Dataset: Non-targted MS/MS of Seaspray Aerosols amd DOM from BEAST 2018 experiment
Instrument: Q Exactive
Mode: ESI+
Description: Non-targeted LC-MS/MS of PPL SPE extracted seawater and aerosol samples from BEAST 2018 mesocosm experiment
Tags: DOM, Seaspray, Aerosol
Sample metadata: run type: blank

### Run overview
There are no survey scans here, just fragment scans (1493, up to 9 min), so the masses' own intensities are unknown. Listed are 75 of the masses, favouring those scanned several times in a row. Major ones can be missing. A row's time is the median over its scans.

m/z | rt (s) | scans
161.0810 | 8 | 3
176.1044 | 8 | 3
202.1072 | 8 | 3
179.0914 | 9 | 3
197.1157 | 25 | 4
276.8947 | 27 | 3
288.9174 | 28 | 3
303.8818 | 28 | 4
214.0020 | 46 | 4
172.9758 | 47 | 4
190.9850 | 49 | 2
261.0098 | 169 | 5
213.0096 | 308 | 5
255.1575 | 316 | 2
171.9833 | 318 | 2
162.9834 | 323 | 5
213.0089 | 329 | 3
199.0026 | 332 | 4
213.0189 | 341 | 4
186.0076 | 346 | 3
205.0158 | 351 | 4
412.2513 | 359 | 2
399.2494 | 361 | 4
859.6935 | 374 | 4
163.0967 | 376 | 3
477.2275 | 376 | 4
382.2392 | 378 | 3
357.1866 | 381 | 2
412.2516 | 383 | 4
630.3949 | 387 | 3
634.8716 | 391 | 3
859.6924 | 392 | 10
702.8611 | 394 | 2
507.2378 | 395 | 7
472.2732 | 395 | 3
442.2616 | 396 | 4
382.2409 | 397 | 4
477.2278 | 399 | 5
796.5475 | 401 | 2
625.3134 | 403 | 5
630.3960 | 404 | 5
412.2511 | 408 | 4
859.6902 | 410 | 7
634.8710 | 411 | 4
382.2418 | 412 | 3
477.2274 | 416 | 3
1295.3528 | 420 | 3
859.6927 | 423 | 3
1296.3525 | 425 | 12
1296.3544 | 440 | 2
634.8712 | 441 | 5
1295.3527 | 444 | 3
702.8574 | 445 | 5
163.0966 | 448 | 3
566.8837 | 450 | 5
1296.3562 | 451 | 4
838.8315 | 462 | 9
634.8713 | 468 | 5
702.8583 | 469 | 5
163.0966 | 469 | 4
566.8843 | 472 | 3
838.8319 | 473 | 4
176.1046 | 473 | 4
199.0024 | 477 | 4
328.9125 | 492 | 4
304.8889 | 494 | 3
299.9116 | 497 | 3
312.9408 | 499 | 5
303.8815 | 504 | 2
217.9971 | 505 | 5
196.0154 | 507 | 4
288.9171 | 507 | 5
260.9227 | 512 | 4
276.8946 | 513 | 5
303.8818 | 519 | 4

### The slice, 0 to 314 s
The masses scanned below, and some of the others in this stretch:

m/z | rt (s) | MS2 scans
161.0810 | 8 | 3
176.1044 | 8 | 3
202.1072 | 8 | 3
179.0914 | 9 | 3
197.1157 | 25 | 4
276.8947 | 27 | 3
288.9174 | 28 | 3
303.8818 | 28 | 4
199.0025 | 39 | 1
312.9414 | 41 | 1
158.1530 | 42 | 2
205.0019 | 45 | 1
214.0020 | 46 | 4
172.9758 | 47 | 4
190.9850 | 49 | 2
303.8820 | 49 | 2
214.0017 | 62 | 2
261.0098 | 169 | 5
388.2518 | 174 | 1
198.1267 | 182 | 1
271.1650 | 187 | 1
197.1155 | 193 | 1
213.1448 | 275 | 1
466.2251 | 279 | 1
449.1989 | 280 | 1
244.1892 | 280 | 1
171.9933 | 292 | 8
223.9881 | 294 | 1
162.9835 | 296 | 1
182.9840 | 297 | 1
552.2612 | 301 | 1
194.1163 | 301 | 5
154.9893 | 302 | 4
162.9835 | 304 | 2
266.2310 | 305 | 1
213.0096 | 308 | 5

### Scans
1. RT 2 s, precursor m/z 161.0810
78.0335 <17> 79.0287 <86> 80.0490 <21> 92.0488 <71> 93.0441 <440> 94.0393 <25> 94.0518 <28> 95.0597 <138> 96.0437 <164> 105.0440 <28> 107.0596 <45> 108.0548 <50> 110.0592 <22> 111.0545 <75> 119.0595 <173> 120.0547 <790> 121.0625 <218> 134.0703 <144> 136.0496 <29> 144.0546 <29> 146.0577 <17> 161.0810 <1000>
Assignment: Composition C8H9N4+; not identified further. Estimated probability 1.00.
Peak formulas, by exact mass: 161.0810 C8H9N4+ precursor | 134.0703 C7H8N3+ | 121.0625 C6H7N3+• | 120.0547 C6H6N3+ | 119.0595 C7H7N2+ | 108.0548 C5H6N3+ | 107.0596 C6H7N2+ | 95.0597 C5H7N2+ | 93.0441 C5H5N2+ | 92.0488 C6H6N+ | 79.0287 C4H3N2+

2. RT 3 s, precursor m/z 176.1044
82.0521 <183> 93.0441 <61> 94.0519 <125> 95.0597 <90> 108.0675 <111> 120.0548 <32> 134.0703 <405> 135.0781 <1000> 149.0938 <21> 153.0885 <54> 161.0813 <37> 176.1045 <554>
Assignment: No confident formula. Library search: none.

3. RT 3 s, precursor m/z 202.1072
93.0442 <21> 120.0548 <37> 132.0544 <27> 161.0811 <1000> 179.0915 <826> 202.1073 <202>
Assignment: Composition C10H12N5+; not identified further. Estimated probability 1.00.
Peak formulas, by exact mass: 202.1073 C10H12N5+ precursor | 161.0811 C8H9N4+

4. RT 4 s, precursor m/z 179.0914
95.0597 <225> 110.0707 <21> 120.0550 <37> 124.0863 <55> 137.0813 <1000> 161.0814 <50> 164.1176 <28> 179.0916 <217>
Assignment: Composition C8H11N4O+; not identified further. Estimated probability 1.00.
Peak formulas, by exact mass: 179.0916 C8H11N4O+ precursor | 161.0814 C8H9N4+ | 137.0813 C6H9N4+ | 124.0863 C6H10N3+ | 95.0597 C5H7N2+

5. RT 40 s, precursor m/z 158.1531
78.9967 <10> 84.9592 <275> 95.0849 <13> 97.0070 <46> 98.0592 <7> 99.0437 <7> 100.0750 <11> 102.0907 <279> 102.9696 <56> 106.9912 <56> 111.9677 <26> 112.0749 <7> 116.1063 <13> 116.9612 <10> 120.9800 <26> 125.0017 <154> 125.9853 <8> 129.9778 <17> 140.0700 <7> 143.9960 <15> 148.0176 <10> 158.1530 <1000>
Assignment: [M+H]+ of C9H19NO; best candidate, uncertain: 2,2,6,6-Tetramethyl-4-piperidinol, CC1(C)CC(O)CC(C)(C)N1.

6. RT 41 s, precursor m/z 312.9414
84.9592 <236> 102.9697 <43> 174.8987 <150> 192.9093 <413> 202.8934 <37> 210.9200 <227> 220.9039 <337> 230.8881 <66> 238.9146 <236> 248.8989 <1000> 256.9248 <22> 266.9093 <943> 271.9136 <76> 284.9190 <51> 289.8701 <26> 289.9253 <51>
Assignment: Likely inorganic or metal-containing ion. Estimated probability 0.80.

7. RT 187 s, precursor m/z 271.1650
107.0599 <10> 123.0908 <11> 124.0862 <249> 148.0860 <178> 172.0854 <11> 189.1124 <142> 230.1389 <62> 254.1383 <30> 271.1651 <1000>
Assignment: Best ion formula, uncertain: C14H19N6+. Estimated probability 0.58.
Peak formulas, by exact mass: 271.1651 C14H19N6+ precursor | 254.1383 C14H16N5+ | 230.1389 C12H16N5+ | 189.1124 C10H13N4+ | 172.0854 C10H10N3+ | 148.0860 C8H10N3+ | 124.0862 C6H10N3+ | 123.0908 C7H11N2+ | 107.0599 C6H7N2+

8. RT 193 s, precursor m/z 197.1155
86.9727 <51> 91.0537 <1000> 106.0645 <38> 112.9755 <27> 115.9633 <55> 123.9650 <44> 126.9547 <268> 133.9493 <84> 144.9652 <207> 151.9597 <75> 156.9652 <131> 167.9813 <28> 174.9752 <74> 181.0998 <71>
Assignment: Best ion formula, uncertain: C11H17O3+. Estimated probability 0.56.
Chance of each structure for C11H16O3 [M+H]+: 4-phenylmethoxybutane-1,2-diol, OCC(O)CCOCc1ccccc1 (8%) | 4-phenylmethoxybutane-1,3-diol, OCCC(O)COCc1ccccc1 (7%) | not listed (85%)
Peak formulas, by exact mass: 91.0537 C7H7+

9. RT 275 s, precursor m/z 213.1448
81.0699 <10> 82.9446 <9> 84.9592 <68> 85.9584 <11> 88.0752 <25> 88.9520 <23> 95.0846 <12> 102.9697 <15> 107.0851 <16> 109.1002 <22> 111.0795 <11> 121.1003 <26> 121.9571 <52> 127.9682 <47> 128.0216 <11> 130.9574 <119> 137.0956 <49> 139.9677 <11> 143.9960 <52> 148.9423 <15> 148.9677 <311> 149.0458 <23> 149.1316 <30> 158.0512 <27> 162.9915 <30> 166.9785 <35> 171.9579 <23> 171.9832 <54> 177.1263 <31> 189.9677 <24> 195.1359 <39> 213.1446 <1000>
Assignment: No confident formula. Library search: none.

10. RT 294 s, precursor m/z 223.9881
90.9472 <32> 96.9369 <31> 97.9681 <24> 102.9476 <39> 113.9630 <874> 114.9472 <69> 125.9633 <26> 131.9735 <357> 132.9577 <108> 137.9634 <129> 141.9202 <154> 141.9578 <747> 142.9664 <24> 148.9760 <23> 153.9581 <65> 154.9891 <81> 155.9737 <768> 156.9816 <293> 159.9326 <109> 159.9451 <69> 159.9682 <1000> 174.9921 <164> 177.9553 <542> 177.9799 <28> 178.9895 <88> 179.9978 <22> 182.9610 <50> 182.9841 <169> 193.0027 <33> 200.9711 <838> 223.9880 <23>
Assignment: Likely inorganic or metal-containing ion. Estimated probability 0.80.

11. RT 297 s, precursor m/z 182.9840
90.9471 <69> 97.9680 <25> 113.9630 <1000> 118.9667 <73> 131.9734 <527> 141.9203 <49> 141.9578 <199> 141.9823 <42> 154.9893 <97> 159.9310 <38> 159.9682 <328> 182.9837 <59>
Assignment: Likely inorganic or metal-containing ion. Estimated probability 0.80.

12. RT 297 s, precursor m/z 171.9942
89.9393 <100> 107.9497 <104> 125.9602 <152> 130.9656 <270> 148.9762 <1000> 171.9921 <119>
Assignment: Likely inorganic or metal-containing ion. Estimated probability 0.80.

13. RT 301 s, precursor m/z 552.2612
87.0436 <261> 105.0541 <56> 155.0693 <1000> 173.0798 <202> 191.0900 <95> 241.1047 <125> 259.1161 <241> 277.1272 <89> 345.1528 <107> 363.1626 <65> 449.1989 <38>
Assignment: Likely CC(O)CC(=O)OC(C)CC(=O)OC(C)CC(=O)OC(C)CC(=O)OC(C)CC(=O)OC(C)CC(=O)O (C24H38O13, [M+NH4]+). Estimated probability 0.76. Class: Carboxylic acids and derivatives.
Chance of each structure for C24H38O13 [M+NH4]+: CC(O)CC(=O)OC(C)CC(=O)OC(C)CC(=O)OC(C)CC(=O)OC(C)CC(=O)OC(C)CC(=O)O (76%) | not listed (24%)
Peak formulas, by exact mass: 363.1626 C16H27O9+ | 345.1528 C16H25O8+ | 277.1272 C12H21O7+ | 259.1161 C12H19O6+ | 241.1047 C12H17O5+ | 191.0900 C8H15O5+ | 173.0798 C8H13O4+ | 155.0693 C8H11O3+ | 105.0541 C4H9O3+ | 87.0436 C4H7O2+

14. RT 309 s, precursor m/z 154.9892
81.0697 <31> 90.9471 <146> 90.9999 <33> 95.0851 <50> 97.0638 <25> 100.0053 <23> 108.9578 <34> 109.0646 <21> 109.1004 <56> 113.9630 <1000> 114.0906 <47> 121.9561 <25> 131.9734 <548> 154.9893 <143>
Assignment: Probably not a sample metabolite as such: iron adduct ion, FeC4H7N2O+. Estimated probability 0.92.

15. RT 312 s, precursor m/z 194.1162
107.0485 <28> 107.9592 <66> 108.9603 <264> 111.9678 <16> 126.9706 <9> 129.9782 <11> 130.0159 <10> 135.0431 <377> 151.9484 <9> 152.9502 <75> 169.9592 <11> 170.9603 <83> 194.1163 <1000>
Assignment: Composition C11H16NO2+; not identified further.

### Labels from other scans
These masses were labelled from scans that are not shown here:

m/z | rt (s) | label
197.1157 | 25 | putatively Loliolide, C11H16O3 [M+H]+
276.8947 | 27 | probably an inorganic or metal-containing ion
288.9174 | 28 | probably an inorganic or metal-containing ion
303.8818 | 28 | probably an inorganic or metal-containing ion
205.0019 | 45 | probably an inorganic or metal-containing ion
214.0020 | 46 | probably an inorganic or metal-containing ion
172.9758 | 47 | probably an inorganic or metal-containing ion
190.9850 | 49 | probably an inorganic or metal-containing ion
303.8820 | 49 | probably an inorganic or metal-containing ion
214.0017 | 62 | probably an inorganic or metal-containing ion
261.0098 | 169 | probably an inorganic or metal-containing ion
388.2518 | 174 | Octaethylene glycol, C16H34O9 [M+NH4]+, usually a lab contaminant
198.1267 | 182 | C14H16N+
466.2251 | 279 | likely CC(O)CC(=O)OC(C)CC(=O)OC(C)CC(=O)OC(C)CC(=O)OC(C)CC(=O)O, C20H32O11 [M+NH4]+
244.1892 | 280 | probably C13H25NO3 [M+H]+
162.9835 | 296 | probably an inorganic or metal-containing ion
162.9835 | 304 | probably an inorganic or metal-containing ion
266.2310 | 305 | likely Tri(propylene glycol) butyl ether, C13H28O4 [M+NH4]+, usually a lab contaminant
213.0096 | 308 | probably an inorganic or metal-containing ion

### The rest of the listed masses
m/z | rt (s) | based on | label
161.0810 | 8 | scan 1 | C8H9N4+
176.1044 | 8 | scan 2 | unassigned
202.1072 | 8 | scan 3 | C10H12N5+
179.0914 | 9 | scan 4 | C8H11N4O+
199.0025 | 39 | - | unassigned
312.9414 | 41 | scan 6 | probably an inorganic or metal-containing ion
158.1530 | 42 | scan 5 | tentatively 2,2,6,6-Tetramethyl-4-piperidinol, C9H19NO [M+H]+, usually a lab contaminant
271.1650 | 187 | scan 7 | tentatively C14H19N6+
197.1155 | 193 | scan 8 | tentatively C11H17O3+
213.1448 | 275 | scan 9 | unassigned
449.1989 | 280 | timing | probably [M+H]+ of the molecule that gives 466.2251 (C20H32O11)
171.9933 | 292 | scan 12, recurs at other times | probably an inorganic or metal-containing ion (perhaps background, or a peak's tail)
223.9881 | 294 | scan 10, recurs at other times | probably an inorganic or metal-containing ion (perhaps background, or a peak's tail)
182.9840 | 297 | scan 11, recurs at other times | probably an inorganic or metal-containing ion (perhaps background, or a peak's tail)
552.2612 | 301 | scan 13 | likely CC(O)CC(=O)OC(C)CC(=O)OC(C)CC(=O)OC(C)CC(=O)OC(C)CC(=O)OC(C)CC(=O)O, C24H38O13 [M+NH4]+, usually a lab contaminant
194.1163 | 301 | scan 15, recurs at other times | probably C11H16NO2+ (perhaps background, or a peak's tail)
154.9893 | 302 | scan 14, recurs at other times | probably an iron adduct ion (perhaps background, or a peak's tail)

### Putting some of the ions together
- At 279 s, 2 masses probably come from one molecule, likely CC(O)CC(=O)OC(C)CC(=O)OC(C)CC(=O)OC(C)CC(=O)OC(C)CC(=O)O (C20H32O11): 466.2251 [M+NH4]+ and 449.1989 [M+H]+.